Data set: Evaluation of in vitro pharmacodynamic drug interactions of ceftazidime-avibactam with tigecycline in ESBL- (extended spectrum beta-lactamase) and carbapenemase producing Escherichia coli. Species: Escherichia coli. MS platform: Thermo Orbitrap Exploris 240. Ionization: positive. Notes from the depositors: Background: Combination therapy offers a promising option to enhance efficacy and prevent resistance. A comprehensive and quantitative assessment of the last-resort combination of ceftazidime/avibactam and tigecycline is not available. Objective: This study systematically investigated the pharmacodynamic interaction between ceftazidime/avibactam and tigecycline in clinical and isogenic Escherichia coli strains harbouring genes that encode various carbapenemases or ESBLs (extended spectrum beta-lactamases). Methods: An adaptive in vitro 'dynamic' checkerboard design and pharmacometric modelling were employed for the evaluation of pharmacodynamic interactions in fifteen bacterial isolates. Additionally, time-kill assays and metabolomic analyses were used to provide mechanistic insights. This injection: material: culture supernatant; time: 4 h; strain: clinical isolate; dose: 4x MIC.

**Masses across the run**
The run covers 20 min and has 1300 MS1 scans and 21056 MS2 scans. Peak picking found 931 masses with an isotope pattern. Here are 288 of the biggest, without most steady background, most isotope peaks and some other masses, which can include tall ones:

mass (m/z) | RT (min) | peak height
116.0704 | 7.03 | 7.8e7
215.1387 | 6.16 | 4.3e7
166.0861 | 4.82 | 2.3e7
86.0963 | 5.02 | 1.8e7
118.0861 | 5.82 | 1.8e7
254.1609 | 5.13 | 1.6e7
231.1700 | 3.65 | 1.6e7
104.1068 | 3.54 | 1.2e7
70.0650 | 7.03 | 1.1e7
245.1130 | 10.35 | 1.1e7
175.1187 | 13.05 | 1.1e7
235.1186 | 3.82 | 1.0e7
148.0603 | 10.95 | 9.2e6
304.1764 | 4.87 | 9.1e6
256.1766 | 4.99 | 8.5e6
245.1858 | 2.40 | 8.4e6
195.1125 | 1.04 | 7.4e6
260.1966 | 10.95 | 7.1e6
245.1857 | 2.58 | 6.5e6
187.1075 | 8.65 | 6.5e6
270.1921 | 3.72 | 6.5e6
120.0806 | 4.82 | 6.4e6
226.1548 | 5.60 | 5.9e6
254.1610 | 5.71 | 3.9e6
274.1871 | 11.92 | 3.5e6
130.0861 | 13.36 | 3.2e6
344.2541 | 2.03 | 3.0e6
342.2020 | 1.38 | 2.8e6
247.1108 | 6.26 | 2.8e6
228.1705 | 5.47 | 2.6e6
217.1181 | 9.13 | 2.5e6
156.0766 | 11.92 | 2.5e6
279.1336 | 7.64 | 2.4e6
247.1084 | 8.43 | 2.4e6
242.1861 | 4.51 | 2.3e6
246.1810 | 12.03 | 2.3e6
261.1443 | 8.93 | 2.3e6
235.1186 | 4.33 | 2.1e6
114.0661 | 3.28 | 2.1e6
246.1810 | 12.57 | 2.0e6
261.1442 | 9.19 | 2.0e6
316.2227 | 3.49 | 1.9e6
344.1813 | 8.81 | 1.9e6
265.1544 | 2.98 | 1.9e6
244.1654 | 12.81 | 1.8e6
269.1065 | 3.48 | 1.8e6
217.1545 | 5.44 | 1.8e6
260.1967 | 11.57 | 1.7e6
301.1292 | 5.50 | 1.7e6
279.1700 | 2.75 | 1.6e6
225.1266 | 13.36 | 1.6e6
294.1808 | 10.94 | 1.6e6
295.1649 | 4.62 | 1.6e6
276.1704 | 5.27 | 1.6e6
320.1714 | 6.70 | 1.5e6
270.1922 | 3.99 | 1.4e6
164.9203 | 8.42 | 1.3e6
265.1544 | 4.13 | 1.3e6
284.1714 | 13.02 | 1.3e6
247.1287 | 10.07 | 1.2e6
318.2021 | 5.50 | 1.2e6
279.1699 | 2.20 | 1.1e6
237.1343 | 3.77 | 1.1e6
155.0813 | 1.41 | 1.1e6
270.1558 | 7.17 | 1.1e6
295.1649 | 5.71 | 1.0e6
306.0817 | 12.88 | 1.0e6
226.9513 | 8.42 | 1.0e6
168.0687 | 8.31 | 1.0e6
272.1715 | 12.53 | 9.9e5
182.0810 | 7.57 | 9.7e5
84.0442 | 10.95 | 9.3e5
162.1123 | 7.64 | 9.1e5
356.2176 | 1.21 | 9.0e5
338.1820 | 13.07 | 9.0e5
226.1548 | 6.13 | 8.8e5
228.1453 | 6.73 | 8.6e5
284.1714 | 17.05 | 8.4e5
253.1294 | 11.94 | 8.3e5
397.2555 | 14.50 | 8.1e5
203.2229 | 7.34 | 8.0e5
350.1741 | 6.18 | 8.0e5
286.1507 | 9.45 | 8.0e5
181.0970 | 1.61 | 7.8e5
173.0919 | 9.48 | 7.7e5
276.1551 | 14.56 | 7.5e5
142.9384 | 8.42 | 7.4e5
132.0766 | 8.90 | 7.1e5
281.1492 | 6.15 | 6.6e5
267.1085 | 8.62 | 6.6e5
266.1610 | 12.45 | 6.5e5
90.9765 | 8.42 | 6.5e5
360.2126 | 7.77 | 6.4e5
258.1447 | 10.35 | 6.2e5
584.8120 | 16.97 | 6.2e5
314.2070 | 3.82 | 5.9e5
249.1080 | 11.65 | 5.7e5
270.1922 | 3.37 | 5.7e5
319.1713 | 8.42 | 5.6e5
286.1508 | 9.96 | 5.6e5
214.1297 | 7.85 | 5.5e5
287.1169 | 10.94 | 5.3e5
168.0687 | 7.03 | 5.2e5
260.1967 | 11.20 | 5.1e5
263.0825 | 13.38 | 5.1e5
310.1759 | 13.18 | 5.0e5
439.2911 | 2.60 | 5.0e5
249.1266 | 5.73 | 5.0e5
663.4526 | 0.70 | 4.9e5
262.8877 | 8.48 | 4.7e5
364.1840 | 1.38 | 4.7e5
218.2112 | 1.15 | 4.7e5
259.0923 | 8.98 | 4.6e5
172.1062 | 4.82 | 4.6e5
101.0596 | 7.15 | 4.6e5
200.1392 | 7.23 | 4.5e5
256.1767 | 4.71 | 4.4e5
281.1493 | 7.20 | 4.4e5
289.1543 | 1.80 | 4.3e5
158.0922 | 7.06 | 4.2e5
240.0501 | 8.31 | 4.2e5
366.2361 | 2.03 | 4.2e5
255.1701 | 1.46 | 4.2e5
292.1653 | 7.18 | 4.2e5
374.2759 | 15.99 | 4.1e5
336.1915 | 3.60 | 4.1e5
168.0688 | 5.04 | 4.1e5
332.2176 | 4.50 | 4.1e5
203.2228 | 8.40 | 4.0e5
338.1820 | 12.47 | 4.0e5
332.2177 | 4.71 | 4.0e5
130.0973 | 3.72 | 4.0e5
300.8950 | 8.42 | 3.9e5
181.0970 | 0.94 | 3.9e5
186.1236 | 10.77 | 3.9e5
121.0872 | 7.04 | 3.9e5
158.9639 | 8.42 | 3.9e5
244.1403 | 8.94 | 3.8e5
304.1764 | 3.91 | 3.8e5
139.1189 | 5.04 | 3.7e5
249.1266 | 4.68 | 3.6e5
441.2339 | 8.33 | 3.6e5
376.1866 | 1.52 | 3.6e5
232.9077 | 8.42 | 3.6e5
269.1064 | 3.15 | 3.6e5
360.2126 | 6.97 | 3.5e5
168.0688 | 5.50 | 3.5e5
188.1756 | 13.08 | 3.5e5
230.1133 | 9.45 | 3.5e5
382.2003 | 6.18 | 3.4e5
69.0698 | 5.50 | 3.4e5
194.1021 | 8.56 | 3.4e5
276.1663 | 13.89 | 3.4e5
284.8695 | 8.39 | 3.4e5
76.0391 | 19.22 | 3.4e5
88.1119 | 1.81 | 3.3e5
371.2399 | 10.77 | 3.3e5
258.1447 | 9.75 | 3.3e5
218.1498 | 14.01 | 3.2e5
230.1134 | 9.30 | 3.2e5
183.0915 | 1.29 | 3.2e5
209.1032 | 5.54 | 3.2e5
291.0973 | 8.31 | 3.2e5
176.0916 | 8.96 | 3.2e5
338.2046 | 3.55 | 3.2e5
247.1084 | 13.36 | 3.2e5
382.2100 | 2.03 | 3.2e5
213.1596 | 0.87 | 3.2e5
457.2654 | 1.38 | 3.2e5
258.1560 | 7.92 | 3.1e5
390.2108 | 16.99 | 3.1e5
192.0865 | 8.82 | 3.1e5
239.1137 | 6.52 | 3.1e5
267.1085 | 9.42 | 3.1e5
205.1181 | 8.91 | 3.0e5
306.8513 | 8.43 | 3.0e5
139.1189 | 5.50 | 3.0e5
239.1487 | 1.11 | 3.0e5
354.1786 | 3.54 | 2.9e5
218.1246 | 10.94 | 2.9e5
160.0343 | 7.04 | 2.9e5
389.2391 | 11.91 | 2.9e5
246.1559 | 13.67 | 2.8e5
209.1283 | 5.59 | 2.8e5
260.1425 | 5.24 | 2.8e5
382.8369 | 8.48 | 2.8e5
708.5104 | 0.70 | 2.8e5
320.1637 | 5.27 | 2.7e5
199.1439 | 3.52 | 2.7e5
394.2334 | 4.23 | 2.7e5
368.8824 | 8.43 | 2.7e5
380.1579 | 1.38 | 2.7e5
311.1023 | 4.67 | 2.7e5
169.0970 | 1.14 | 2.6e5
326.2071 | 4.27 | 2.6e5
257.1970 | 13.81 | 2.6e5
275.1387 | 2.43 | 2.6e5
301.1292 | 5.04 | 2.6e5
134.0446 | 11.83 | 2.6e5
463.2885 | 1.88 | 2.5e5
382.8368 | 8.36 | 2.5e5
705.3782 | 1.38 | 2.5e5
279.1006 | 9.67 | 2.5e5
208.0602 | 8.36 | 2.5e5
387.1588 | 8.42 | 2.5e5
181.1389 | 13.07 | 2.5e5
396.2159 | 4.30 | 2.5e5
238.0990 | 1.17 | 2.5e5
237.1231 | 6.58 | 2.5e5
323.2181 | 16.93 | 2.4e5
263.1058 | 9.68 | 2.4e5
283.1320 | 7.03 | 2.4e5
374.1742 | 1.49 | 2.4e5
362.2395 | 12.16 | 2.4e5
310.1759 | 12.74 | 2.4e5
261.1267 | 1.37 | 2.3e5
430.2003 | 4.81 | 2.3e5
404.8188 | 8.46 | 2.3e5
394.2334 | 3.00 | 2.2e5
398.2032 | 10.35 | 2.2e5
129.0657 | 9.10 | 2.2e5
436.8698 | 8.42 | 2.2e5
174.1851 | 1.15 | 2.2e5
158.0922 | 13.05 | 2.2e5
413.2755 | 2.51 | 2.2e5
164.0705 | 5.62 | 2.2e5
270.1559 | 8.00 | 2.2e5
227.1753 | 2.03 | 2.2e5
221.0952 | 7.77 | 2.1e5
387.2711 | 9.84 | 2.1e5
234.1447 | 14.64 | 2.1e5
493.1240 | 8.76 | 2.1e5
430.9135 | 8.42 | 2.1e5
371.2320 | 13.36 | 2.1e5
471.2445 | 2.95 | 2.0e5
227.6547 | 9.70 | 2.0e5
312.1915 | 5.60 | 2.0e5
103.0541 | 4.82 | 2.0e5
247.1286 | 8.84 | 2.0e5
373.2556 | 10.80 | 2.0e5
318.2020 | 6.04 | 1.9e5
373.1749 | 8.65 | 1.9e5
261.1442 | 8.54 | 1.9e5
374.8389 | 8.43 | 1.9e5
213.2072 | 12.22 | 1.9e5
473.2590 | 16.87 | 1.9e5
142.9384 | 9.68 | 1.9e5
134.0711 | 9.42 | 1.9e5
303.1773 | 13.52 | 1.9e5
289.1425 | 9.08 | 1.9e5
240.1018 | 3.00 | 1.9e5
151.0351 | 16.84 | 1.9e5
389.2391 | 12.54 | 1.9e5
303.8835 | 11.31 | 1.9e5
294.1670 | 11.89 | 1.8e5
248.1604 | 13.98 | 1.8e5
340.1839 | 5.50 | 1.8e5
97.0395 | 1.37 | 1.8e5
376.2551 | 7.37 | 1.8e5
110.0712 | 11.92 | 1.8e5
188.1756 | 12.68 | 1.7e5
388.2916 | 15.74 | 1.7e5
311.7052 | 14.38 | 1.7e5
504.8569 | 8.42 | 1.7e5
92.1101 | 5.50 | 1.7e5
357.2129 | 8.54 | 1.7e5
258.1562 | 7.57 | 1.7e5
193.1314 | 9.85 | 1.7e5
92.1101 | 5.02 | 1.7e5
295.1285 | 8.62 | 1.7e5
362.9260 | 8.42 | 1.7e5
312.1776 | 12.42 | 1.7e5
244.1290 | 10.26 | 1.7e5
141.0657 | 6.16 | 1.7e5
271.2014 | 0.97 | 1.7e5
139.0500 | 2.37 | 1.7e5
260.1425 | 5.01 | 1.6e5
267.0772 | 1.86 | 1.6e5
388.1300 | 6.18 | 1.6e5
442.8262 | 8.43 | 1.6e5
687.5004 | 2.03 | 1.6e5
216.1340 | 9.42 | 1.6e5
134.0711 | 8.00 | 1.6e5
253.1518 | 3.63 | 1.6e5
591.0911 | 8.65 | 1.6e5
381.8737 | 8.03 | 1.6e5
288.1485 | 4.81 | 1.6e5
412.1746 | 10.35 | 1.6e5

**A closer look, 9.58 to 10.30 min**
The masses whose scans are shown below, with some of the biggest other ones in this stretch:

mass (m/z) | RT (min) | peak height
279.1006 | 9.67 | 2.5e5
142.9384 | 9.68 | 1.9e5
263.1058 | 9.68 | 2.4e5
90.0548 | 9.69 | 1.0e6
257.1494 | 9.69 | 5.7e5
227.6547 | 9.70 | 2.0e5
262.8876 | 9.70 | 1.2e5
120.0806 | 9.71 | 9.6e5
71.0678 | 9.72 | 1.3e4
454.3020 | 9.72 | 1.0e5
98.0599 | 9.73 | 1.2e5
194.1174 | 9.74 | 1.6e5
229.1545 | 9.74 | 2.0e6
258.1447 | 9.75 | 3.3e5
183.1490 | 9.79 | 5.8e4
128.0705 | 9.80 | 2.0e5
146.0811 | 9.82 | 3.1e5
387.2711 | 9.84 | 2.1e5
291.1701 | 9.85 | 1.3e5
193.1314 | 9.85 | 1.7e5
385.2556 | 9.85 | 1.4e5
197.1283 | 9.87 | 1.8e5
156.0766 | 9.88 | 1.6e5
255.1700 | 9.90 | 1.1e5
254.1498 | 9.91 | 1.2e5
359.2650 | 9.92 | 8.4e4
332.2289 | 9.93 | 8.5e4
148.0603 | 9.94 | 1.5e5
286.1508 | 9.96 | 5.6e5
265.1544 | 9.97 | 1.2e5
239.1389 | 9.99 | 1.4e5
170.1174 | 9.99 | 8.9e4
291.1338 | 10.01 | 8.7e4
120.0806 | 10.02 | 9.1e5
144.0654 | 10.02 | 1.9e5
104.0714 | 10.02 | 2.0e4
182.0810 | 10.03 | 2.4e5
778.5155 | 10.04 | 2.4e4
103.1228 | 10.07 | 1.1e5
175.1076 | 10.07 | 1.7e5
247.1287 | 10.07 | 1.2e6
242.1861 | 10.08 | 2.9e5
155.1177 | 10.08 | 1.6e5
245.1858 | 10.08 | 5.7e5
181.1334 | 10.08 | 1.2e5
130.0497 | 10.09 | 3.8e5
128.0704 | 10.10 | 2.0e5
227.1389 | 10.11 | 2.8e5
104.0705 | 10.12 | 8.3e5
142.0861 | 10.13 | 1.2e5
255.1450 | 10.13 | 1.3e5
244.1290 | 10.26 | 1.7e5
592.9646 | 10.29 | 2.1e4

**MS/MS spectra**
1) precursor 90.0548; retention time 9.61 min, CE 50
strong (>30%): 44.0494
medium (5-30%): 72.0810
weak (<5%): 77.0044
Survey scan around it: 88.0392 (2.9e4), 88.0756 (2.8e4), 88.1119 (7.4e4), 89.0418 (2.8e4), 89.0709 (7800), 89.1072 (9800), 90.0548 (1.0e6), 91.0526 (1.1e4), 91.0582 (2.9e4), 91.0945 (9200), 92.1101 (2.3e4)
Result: Ion formula C3H8NO2+; adduct and structure open. Confidence 1.00.
Peaks: 44.0494 = C2H6N+ (CH2O2 lost)
Chance of each structure for C3H7NO2 [M+H]+: 0.26 Alanine, CC(N)C(=O)O; 0.03 beta-Alanine, NCCC(=O)O; 0.71 not listed

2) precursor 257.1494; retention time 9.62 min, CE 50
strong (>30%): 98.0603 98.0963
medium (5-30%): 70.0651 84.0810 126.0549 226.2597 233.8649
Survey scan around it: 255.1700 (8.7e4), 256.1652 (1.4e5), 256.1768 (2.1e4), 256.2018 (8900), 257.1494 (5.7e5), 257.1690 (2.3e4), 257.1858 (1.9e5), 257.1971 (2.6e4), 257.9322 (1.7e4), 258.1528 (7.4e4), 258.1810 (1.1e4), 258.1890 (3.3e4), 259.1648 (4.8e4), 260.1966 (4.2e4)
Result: Likely formula C12H20N2O4 ([M+H]+, ion C12H21N2O4+). Confidence 0.76.
Peaks: 70.0651 = C4H8N+ (C8H13NO4 lost); 84.0810 = C5H10N+ (C7H11NO4 lost); 98.0603 = C5H8NO+ (C7H13NO3 lost); 98.0963 = C6H12N+ (C6H9NO4 lost); 126.0549 = C6H8NO2+ (C6H13NO2 lost)
Chance of each structure for C12H20N2O4 [M+H]+: 0.10 CCC(C)C(NC(=O)CN1CCCC1=O)C(=O)O; 0.06 CC(C)CC(NC(=O)C1CCCN1C=O)C(=O)O (in silico); 0.05 CCC(C)C(NC(=O)C1CCCN1C=O)C(=O)O (in silico); 0.03 CC(C)CC(NC(=O)CN1CCCC1=O)C(=O)O; 0.76 not listed

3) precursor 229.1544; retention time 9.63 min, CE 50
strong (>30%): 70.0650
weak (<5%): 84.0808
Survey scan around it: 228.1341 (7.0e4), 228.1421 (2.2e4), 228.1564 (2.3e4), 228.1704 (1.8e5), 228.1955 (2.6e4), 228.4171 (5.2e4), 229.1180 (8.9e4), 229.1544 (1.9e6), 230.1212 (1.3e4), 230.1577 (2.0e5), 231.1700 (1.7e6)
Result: Ion formula C11H21N2O3+; adduct and structure open. Confidence 0.93.
Peaks: 70.0650 = C4H8N+ (C7H13NO3 lost)

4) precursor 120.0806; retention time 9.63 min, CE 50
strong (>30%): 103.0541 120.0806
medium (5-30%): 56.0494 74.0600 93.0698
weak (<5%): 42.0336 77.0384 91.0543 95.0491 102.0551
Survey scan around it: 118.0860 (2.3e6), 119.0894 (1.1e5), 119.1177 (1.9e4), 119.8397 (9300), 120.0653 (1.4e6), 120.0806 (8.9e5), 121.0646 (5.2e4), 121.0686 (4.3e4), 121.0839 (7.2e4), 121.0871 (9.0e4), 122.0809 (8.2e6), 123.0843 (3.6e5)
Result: Ion formula C8H10N+; adduct and structure open. Possibly formed in the source. Confidence 1.00.
Peaks: 56.0494 = C3H6N+ (C5H4 lost); 77.0384 = C6H5+ (C2H5N lost); 91.0543 = C7H7+ (CH3N lost); 93.0698 = C7H9+ (HCN lost); 103.0541 = C8H7+ (NH3 lost); 120.0806 = C8H10N+ precursor

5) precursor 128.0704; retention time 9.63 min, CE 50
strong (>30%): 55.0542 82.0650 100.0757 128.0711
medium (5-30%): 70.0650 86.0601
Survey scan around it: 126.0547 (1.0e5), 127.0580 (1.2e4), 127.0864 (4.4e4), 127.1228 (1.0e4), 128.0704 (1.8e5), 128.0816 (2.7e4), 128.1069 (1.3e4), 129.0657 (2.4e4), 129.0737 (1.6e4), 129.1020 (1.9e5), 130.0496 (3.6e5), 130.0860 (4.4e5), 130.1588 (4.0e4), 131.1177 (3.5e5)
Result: Likely formula C6H9NO2 ([M+H]+, ion C6H10NO2+). Confidence 0.73.
Peaks: 55.0542 = C4H7+ (C2H3NO2 lost); 70.0650 = C4H8N+ (C2H2O2 lost); 82.0650 = C5H8N+ (CH2O2 lost); 86.0601 = C4H8NO+ (C2H2O lost); 100.0757 = C5H10NO+ (CO lost); 128.0711 = C6H10NO2+ precursor

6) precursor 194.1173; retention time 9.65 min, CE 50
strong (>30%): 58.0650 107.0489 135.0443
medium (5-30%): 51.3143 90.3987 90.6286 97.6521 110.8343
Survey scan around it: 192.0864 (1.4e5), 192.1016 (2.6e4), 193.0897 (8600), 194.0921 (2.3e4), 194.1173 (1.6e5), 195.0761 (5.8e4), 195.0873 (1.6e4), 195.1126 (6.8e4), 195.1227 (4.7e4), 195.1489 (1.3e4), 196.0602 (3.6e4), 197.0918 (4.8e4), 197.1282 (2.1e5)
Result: [M]+ of C11H16NO2; a weak lead is (4-carboxyphenyl)methyl-trimethylazanium, C[N+](C)(C)Cc1ccc(C(=O)O)cc1 or something close to it. Confidence 0.52.
Peaks: 58.0650 = C3H8N+ (C8H8O2 lost); 107.0489 = C7H7O+ (C4H9NO lost); 135.0443 = C8H7O2+ (C3H9N lost)
Chance of each structure for C11H16NO2 [M]+: 0.35 (4-carboxyphenyl)methyl-trimethylazanium, C[N+](C)(C)Cc1ccc(C(=O)O)cc1; 0.06 (3-carboxyphenyl)methyl-trimethylazanium, C[N+](C)(C)Cc1cccc(C(=O)O)c1; 0.59 not listed

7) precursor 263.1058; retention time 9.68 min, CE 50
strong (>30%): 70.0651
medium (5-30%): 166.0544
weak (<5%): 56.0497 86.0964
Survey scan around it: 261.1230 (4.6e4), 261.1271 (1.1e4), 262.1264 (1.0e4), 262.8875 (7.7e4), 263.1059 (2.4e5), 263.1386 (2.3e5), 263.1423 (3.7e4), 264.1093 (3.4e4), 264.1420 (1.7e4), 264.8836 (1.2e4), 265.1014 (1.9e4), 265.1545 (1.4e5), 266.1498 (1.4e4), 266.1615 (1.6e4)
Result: Likely formula C10H18N2O4S ([M+H]+, ion C10H19N2O4S+). Confidence 0.85. Class: Carboxylic acids and derivatives. The spectrum may be mixed.
Peaks: 70.0651 = C4H8N+ (C6H11NO4S lost); 86.0964 = C5H12N+ (C5H7NO4S lost)

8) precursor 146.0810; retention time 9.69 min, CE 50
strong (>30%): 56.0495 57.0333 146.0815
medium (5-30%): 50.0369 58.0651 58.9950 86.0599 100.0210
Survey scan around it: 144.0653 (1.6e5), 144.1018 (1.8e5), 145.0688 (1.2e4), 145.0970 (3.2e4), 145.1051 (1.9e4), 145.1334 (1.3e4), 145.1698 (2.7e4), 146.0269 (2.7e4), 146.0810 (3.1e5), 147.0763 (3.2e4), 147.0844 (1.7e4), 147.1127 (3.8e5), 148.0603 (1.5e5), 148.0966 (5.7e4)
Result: Ion formula C6H12NO3+; adduct and structure open. Confidence 1.00.
Peaks: 56.0495 = C3H6N+ (C3H6O3 lost); 57.0333 = C3H5O+ (C3H7NO2 lost); 58.0651 = C3H8N+ (C3H4O3 lost); 86.0599 = C4H8NO+ (C2H4O2 lost); 146.0815 = C6H12NO3+ precursor

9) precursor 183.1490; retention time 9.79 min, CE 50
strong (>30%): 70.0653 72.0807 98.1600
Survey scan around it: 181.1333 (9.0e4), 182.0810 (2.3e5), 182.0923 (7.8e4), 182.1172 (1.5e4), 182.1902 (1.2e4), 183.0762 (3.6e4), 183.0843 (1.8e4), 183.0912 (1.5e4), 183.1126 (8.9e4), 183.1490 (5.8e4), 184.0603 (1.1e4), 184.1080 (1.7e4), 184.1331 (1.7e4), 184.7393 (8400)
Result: Ion formula C10H19N2O+; adduct and structure open. Confidence 0.99. The spectrum may be mixed.
Peaks: 70.0653 = C4H8N+ (C6H11NO lost); 72.0807 = C4H10N+ (C6H9NO lost)

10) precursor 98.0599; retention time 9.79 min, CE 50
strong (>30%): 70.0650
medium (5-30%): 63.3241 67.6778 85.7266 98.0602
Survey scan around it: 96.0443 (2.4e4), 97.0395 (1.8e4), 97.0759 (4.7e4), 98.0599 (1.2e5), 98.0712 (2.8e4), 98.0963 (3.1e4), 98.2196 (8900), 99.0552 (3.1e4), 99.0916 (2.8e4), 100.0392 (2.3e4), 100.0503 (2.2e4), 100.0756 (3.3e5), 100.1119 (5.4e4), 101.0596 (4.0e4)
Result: Ion formula C5H8NO+; adduct and structure open. Another ion of the same compound would help confirm this. Confidence 0.98.
Peaks: 70.0650 = C4H8N+ (CO lost); 98.0602 = C5H8NO+ precursor

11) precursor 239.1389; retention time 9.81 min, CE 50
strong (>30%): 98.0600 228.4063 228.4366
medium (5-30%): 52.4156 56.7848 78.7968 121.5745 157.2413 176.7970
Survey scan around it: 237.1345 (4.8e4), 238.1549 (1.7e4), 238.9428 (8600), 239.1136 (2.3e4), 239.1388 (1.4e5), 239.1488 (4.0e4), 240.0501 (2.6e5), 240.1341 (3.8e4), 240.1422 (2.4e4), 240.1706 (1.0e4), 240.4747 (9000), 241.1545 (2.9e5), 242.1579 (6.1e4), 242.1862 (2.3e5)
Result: Ion formula C12H19N2O3+; adduct and structure open. This scan alone may not settle the call. Some main peaks are unassigned, so the spectrum may be mixed.

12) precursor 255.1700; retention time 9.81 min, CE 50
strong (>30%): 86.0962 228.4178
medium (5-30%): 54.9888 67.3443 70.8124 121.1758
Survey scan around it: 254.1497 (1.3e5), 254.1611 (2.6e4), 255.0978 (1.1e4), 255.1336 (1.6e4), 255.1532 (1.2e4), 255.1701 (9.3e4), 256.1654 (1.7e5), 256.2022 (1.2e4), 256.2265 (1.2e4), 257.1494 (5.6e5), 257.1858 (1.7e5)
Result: Best ion formula, uncertain: C13H23N2O3+. This scan alone may not settle the call. Some main peaks are unassigned, so the spectrum may be mixed.

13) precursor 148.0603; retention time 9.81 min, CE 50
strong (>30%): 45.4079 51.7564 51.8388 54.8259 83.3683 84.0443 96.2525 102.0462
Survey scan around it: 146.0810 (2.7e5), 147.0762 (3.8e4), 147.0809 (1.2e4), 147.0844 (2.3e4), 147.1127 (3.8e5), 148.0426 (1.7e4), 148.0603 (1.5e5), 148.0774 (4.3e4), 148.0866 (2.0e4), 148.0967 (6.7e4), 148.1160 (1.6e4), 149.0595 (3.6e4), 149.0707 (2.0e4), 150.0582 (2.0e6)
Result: Ion formula C5H10NO4+; adduct and structure open. This scan alone may not settle the call. Some main peaks are unassigned, so the spectrum may be mixed. The spectrum may be mixed.

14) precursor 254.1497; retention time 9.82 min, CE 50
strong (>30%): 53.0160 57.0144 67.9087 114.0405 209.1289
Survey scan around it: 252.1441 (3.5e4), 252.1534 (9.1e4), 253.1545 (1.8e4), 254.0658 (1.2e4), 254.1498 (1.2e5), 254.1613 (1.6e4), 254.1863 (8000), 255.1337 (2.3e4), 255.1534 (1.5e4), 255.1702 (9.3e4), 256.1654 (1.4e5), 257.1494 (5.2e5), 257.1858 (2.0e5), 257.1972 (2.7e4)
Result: Ion formula C12H20N3O3+; adduct and structure open. This scan alone may not settle the call. Some main peaks are unassigned, so the spectrum may be mixed.

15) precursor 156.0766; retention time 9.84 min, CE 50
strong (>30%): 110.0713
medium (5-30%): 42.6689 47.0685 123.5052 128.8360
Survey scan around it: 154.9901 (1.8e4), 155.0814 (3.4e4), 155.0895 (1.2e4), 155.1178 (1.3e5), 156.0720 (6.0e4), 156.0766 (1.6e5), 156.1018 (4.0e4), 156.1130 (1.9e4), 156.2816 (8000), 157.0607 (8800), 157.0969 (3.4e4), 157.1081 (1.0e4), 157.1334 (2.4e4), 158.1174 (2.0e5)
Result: Likely formula C6H9N3O2 ([M+H]+, ion C6H10N3O2+). Confidence 0.79.
Peaks: 110.0713 = C5H8N3+ (CH2O2 lost)
Chance of each structure for C6H9N3O2 [M+H]+: 0.26 histidine, NC(Cc1c[nH]cn1)C(=O)O; 0.03 Cc1ncc(N)n1CC(=O)O (in silico); 0.71 not listed

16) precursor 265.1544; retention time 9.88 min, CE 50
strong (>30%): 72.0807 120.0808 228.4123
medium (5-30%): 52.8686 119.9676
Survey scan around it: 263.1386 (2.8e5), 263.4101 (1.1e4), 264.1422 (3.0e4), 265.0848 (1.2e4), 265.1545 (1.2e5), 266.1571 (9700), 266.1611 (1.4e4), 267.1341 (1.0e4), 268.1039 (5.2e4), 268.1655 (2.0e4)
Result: Best ion formula, uncertain: C14H21N2O3+. Confidence 0.54.
Peaks: 72.0807 = C4H10N+ (C10H11NO3 lost); 120.0808 = C8H10N+ (C6H11NO3 lost)
Chance of each structure for C14H20N2O3 [M+H]+: 0.09 Phenylalanylvaline, CC(C)C(NC(=O)C(N)Cc1ccccc1)C(=O)O; 0.04 Valylphenylalanine, CC(C)C(N)C(=O)NC(Cc1ccccc1)C(=O)O; 0.87 not listed

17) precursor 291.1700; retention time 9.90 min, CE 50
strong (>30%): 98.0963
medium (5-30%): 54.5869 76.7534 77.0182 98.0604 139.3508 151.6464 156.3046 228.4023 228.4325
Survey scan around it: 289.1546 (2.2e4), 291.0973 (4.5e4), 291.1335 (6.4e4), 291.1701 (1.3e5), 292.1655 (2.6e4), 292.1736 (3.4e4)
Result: Likely formula C16H22N2O3 ([M+H]+, ion C16H23N2O3+). Confidence 0.77.
Peaks: 98.0604 = C5H8NO+ (C11H15NO2 lost); 98.0963 = C6H12N+ (C10H11NO3 lost)
Chance of each structure for C16H22N2O3 [M+H]+: 0.30 ethyl piperidinoacetylaminobenzoate, CCOC(=O)c1ccc(NC(=O)CN2CCCCC2)cc1; 0.70 not listed

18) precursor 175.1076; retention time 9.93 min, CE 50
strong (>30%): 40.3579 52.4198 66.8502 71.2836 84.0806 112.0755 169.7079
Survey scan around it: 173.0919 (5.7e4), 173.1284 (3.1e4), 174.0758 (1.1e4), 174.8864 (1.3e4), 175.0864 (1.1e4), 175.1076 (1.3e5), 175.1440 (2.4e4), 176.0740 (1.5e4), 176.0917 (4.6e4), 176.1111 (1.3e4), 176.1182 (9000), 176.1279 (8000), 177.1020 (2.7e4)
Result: Ion formula C7H15N2O3+; adduct and structure open. Confidence 0.99.
Peaks: 84.0806 = C5H10N+ (C2H5NO3 lost); 112.0755 = C6H10NO+ (CH5NO2 lost)
Chance of each structure for C7H14N2O3 [M+H]+: 0.12 N-epsilon-Formyl-L-lysine, NC(CCCCNC=O)C(=O)O; 0.88 not listed

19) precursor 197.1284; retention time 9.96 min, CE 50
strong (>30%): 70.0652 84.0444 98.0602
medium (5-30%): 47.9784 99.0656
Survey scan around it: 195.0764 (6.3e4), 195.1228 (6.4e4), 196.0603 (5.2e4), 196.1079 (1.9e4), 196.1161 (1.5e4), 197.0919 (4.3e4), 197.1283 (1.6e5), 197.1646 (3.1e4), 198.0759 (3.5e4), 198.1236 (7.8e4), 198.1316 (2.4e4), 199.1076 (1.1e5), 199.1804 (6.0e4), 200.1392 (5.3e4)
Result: Ion formula C10H17N2O2+; adduct and structure open. Possibly formed in the source. Confidence 0.94.
Peaks: 70.0652 = C4H8N+ (C6H9NO2 lost); 84.0444 = C4H6NO+ (C6H11NO lost); 98.0602 = C5H8NO+ (C5H9NO lost)

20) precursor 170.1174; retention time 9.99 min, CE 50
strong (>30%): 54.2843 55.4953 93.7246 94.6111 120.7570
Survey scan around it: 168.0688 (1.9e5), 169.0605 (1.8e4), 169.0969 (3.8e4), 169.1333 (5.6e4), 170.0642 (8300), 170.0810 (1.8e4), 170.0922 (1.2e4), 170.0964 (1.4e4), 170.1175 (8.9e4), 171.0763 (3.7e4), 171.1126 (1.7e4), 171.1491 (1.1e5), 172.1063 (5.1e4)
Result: Ion formula C9H16NO2+; adduct and structure open. This scan alone may not settle the call. Some main peaks are unassigned, so the spectrum may be mixed.

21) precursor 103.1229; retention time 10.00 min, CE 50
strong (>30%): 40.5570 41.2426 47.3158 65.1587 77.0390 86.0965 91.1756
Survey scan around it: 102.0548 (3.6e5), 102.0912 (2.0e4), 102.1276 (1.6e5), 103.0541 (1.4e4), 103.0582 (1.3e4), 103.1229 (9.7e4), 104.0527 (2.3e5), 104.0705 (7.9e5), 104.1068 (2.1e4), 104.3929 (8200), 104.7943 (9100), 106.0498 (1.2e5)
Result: [M+H]+ of C5H14N2, probably Cadaverine, NCCCCCN. Some main peaks are unassigned, so the spectrum may be mixed.

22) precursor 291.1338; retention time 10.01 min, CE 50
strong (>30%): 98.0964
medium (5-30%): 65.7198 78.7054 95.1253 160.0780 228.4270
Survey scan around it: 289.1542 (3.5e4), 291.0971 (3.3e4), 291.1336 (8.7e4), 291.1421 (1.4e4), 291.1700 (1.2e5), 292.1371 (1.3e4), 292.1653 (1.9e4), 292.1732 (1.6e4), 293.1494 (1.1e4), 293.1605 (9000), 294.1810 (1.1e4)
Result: Likely formula C15H18N2O4 ([M+H]+, ion C15H19N2O4+). This scan alone may not settle the call. Confidence 0.82. The spectrum may be mixed.
Peaks: 98.0964 = C6H12N+ (C9H7NO4 lost)

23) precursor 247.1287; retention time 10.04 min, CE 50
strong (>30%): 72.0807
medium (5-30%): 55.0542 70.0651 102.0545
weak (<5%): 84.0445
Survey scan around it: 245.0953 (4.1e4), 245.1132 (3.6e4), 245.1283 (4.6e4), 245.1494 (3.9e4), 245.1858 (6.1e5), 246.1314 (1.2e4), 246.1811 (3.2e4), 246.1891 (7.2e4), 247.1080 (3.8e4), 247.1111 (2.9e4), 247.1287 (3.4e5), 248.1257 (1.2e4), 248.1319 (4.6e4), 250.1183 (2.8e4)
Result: [M+H]+ of C10H18N2O5; probably Val-Glu, CC(C)C(N)C(=O)NC(CCC(=O)O)C(=O)O or a near isomer. Confidence 0.72.
Peaks: 55.0542 = C4H7+ (C6H12N2O5 lost); 70.0651 = C4H8N+ (C6H11NO5 lost); 72.0807 = C4H10N+ (C6H9NO5 lost); 84.0445 = C4H6NO+ (C6H13NO4 lost); 102.0545 = C4H8NO2+ (C6H11NO3 lost)
Chance of each structure for C10H18N2O5 [M+H]+: 0.28 Val-Glu, CC(C)C(N)C(=O)NC(CCC(=O)O)C(=O)O; 0.08 gamma-glutamylvaline, CC(C)C(NC(=O)CCC(N)C(=O)O)C(=O)O; 0.64 not listed

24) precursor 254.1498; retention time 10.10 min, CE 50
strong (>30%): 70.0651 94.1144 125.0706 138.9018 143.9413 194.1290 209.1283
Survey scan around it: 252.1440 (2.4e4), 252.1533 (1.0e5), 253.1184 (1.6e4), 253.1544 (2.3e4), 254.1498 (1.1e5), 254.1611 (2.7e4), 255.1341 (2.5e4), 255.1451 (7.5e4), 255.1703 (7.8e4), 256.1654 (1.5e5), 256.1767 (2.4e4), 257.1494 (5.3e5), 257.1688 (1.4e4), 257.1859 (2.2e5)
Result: Ion formula C12H20N3O3+; adduct and structure open. This scan alone may not settle the call. Confidence 0.90.
Peaks: 70.0651 = C4H8N+ (C8H12N2O3 lost); 125.0706 = C6H9N2O+ (C6H11NO2 lost); 194.1290 = C10H16N3O+ (C2H4O2 lost); 209.1283 = C11H17N2O2+ (CH3NO lost)

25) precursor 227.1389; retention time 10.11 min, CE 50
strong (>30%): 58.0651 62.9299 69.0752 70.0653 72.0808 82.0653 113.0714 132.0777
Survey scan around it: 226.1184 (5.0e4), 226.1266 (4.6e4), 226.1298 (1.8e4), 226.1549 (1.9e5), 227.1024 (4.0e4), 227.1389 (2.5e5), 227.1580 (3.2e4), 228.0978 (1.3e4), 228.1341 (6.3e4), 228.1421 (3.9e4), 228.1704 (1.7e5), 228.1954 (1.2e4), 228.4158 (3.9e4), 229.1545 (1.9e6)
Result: Likely formula C11H18N2O3 ([M+H]+, ion C11H19N2O3+). Confidence 0.70.
Peaks: 58.0651 = C3H8N+ (C8H11NO3 lost); 70.0653 = C4H8N+ (C7H11NO3 lost); 72.0808 = C4H10N+ (C7H9NO3 lost); 82.0653 = C5H8N+ (C6H11NO3 lost); 113.0714 = C5H9N2O+ (C6H10O2 lost)

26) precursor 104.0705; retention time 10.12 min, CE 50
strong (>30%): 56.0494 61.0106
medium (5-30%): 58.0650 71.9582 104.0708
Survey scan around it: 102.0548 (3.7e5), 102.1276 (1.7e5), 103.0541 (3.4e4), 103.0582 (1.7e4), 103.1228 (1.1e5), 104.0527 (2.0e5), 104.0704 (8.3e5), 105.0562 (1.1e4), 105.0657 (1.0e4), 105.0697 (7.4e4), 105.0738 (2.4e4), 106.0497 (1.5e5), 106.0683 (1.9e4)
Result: Likely formula C4H9NO2 ([M+H]+, ion C4H10NO2+). Confidence 0.85.
Peaks: 56.0494 = C3H6N+ (CH4O2 lost); 58.0650 = C3H8N+ (CH2O2 lost); 104.0708 = C4H10NO2+ precursor
Chance of each structure for C4H9NO2 [M+H]+: 0.11 (3-aminooxetan-3-yl)methanol, NC1(CO)COC1; 0.89 not listed

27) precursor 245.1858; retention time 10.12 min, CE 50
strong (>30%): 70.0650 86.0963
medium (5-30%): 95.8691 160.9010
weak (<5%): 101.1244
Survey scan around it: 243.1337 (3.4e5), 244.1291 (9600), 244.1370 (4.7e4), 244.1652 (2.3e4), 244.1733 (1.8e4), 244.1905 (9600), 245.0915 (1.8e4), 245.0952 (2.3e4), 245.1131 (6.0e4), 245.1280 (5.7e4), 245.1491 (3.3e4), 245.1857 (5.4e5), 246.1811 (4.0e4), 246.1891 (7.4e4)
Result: Likely formula C12H24N2O3 ([M+H]+, ion C12H25N2O3+). Confidence 0.88. Class: Carboxylic acids and derivatives.
Peaks: 70.0650 = C4H8N+ (C8H17NO3 lost); 86.0963 = C5H12N+ (C7H13NO3 lost)
Chance of each structure for C12H24N2O3 [M+H]+: 0.18 H-Leu-Ile-OH, CCC(C)C(NC(=O)C(N)CC(C)C)C(=O)O; 0.82 not listed

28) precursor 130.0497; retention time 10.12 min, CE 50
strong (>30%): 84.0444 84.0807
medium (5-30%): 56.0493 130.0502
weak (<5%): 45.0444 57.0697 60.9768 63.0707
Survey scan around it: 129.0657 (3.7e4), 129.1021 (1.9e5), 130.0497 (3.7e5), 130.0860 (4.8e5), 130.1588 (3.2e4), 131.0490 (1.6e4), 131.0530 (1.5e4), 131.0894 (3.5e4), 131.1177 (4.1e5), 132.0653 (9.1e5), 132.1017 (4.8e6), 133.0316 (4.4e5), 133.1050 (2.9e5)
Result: Ion formula C5H8NO3+; adduct and structure open. Some main peaks are unassigned, so the spectrum may be mixed. The spectrum may be mixed.

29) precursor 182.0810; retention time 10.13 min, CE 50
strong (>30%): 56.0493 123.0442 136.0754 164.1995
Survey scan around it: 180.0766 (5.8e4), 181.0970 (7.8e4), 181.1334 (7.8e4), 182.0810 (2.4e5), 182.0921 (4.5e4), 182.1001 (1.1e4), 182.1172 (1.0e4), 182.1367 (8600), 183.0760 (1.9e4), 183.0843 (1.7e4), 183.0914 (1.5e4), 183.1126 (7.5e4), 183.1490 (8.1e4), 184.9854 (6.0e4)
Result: Likely formula C9H11NO3 ([M+H]+, ion C9H12NO3+). Confidence 0.80.
Peaks: 56.0493 = C3H6N+ (C6H6O3 lost); 123.0442 = C7H7O2+ (C2H5NO lost); 136.0754 = C8H10NO+ (CH2O2 lost)
Chance of each structure for C9H11NO3 [M+H]+: 0.26 o-Tyrosine, NC(Cc1ccccc1O)C(=O)O; 0.03 3-Hydroxyphenylalanine, NC(Cc1cccc(O)c1)C(=O)O; 0.71 not listed

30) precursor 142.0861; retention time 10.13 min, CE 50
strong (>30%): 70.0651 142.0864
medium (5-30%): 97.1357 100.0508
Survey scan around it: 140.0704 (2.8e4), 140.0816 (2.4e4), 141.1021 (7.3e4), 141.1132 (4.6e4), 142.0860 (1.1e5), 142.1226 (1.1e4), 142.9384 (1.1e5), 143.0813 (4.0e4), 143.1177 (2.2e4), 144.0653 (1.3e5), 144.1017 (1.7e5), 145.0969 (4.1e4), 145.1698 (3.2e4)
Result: Likely formula C7H11NO2 ([M+H]+, ion C7H12NO2+). Confidence 0.75.
Peaks: 70.0651 = C4H8N+ (C3H4O2 lost); 142.0864 = C7H12NO2+ precursor

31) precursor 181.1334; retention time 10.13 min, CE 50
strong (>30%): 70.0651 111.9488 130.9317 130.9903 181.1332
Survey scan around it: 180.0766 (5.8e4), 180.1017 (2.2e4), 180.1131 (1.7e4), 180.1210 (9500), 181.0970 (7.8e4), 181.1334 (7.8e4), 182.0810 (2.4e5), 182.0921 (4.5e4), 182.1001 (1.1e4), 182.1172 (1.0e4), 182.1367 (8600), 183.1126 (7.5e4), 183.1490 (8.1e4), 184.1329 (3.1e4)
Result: Best ion formula, uncertain: C10H17N2O+.

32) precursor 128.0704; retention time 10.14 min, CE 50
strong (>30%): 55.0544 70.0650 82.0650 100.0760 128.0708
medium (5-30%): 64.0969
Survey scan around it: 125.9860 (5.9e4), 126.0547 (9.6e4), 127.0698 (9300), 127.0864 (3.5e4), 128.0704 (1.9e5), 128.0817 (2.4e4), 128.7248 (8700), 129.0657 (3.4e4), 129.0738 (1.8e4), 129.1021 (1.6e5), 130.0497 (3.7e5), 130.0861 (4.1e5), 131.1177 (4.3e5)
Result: Likely formula C6H9NO2 ([M+H]+, ion C6H10NO2+). Confidence 0.83.
Peaks: 55.0544 = C4H7+ (C2H3NO2 lost); 70.0650 = C4H8N+ (C2H2O2 lost); 82.0650 = C5H8N+ (CH2O2 lost); 100.0760 = C5H10NO+ (CO lost); 128.0708 = C6H10NO2+ precursor

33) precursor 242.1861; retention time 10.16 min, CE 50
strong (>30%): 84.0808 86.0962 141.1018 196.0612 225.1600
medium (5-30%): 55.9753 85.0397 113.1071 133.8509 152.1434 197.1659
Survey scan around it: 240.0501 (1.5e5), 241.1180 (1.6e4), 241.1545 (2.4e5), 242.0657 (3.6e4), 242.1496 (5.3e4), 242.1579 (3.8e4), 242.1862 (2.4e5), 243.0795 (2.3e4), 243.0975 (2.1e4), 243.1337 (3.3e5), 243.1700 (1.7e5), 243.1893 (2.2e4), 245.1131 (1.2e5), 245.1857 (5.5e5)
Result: Likely formula C12H23N3O2 ([M+H]+, ion C12H24N3O2+). Confidence 0.72.
Peaks: 84.0808 = C5H10N+ (C7H14N2O2 lost); 85.0397 = C3H5N2O+ (C9H19NO lost); 86.0962 = C5H12N+ (C7H12N2O2 lost); 113.1071 = C6H13N2+ (C6H11NO2 lost); 141.1018 = C7H13N2O+ (C5H11NO lost); 152.1434 = C10H18N+ (C2H6N2O2 lost); 225.1600 = C12H21N2O2+ (NH3 lost)
Chance of each structure for C12H23N3O2 [M+H]+: 0.34 3-(4-aminobutyl)-6-(2-methylpropyl)piperazine-2,5-dione, CC(C)CC1NC(=O)C(CCCCN)NC1=O; 0.12 3-(4-aminobutyl)-6-[(2S)-butan-2-yl]piperazine-2,5-dione, CCC(C)C1NC(=O)C(CCCCN)NC1=O (in silico); 0.54 not listed

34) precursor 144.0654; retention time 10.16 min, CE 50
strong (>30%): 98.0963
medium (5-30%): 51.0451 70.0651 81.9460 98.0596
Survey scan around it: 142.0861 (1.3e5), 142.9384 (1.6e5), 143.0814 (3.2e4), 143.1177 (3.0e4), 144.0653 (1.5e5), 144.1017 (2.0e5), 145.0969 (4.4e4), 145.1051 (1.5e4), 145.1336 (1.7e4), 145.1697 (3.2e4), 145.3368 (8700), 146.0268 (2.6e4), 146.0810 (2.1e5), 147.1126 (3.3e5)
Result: Best ion formula, uncertain: C6H10NO3+. Some main peaks are unassigned, so the spectrum may be mixed. The spectrum may be mixed.

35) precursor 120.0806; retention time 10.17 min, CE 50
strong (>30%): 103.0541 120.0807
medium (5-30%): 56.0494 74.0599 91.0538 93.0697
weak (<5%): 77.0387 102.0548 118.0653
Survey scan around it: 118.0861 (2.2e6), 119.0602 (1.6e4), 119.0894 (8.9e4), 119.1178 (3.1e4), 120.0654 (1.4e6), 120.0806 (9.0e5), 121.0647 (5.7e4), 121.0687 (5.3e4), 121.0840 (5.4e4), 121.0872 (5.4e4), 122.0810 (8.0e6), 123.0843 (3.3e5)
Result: Ion formula C8H10N+; adduct and structure open. Possibly formed in the source. Confidence 1.00.
Peaks: 56.0494 = C3H6N+ (C5H4 lost); 77.0387 = C6H5+ (C2H5N lost); 91.0538 = C7H7+ (CH3N lost); 93.0697 = C7H9+ (HCN lost); 103.0541 = C8H7+ (NH3 lost); 120.0807 = C8H10N+ precursor

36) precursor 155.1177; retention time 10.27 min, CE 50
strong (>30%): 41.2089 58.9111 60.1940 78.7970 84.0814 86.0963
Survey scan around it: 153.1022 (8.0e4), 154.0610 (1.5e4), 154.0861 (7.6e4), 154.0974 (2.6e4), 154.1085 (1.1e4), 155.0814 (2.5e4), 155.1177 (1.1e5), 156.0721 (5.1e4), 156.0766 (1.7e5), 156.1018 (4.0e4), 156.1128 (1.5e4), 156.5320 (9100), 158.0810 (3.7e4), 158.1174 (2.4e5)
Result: Likely formula C8H14N2O ([M+H]+, ion C8H15N2O+). Confidence 0.75.
Peaks: 84.0814 = C5H10N+ (C3H5NO lost); 86.0963 = C5H12N+ (C3H3NO lost)

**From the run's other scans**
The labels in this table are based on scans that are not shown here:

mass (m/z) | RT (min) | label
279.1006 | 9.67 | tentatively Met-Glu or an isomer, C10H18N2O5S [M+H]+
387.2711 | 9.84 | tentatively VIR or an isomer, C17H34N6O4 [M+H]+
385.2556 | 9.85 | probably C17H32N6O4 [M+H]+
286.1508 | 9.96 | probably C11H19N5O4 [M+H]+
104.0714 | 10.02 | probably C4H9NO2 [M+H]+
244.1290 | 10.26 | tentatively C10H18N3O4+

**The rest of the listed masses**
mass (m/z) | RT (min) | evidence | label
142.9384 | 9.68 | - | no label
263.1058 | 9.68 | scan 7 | probably C10H18N2O4S [M+H]+ (the spectrum may be mixed)
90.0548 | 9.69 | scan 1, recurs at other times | C3H8NO2+ (perhaps background, or a peak's tail)
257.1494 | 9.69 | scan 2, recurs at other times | probably C12H20N2O4 [M+H]+ (perhaps background, or a peak's tail)
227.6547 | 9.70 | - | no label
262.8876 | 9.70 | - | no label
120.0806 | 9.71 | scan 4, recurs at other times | C8H10N+ (perhaps background, or a peak's tail)
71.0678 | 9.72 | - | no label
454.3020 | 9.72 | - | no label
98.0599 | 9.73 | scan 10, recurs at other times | probably C5H8NO+ (perhaps background, or a peak's tail)
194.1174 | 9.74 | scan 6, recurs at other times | tentatively (4-carboxyphenyl)methyl-trimethylazanium or an isomer, C11H16NO2 [M]+, usually a lab contaminant (perhaps background, or a peak's tail)
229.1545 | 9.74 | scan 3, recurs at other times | C11H21N2O3+ (perhaps background, or a peak's tail)
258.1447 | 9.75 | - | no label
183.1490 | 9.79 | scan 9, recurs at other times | C10H19N2O+ (the spectrum may be mixed) (perhaps background, or a peak's tail)
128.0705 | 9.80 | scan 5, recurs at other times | probably C6H9NO2 [M+H]+ (perhaps background, or a peak's tail)
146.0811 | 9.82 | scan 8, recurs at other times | C6H12NO3+ (perhaps background, or a peak's tail)
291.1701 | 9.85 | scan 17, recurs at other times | probably C16H22N2O3 [M+H]+ (perhaps background, or a peak's tail)
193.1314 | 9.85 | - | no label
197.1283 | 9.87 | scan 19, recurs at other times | C10H17N2O2+ (perhaps background, or a peak's tail)
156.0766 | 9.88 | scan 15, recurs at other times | probably C6H9N3O2 [M+H]+ (perhaps background, or a peak's tail)
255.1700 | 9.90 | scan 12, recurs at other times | tentatively C13H23N2O3+ (the spectrum may be mixed) (perhaps background, or a peak's tail)
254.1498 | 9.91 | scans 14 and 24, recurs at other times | probably C12H20N3O3+ (the spectrum may be mixed) (perhaps background, or a peak's tail)
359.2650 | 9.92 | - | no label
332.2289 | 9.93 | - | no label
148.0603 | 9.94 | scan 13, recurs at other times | probably C5H10NO4+ (the spectrum may be mixed) (perhaps background, or a peak's tail)
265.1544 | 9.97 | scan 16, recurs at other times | tentatively C14H21N2O3+ (perhaps background, or a peak's tail)
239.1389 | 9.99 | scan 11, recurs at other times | probably C12H19N2O3+ (the spectrum may be mixed) (perhaps background, or a peak's tail)
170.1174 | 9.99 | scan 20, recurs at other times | probably C9H16NO2+ (the spectrum may be mixed) (perhaps background, or a peak's tail)
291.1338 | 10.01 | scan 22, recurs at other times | probably C15H18N2O4 [M+H]+ (the spectrum may be mixed) (perhaps background, or a peak's tail)
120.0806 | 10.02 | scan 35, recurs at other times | C8H10N+ (perhaps background, or a peak's tail)
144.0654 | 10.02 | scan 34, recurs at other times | tentatively C6H10NO3+ (the spectrum may be mixed) (perhaps background, or a peak's tail)
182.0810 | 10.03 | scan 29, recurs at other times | probably C9H11NO3 [M+H]+ (perhaps background, or a peak's tail)
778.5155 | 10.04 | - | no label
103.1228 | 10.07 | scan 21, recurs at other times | likely Cadaverine, C5H14N2 [M+H]+ (the spectrum may be mixed) (perhaps background, or a peak's tail)
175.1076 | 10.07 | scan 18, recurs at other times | C7H15N2O3+ (perhaps background, or a peak's tail)
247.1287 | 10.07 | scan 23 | likely Val-Glu or an isomer, C10H18N2O5 [M+H]+
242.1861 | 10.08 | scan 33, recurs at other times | probably C12H23N3O2 [M+H]+ (perhaps background, or a peak's tail)
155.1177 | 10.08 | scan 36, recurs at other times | probably C8H14N2O [M+H]+ (perhaps background, or a peak's tail)
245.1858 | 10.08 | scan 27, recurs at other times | probably C12H24N2O3 [M+H]+ (perhaps background, or a peak's tail)
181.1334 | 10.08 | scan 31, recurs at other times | tentatively C10H17N2O+ (perhaps background, or a peak's tail)
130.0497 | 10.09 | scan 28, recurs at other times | probably C5H8NO3+ (the spectrum may be mixed) (perhaps background, or a peak's tail)
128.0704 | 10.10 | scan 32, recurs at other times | probably C6H9NO2 [M+H]+ (perhaps background, or a peak's tail)
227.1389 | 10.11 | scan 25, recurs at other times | probably C11H18N2O3 [M+H]+ (perhaps background, or a peak's tail)
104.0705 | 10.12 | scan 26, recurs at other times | probably C4H9NO2 [M+H]+ (perhaps background, or a peak's tail)
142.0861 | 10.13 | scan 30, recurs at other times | probably C7H11NO2 [M+H]+ (perhaps background, or a peak's tail)
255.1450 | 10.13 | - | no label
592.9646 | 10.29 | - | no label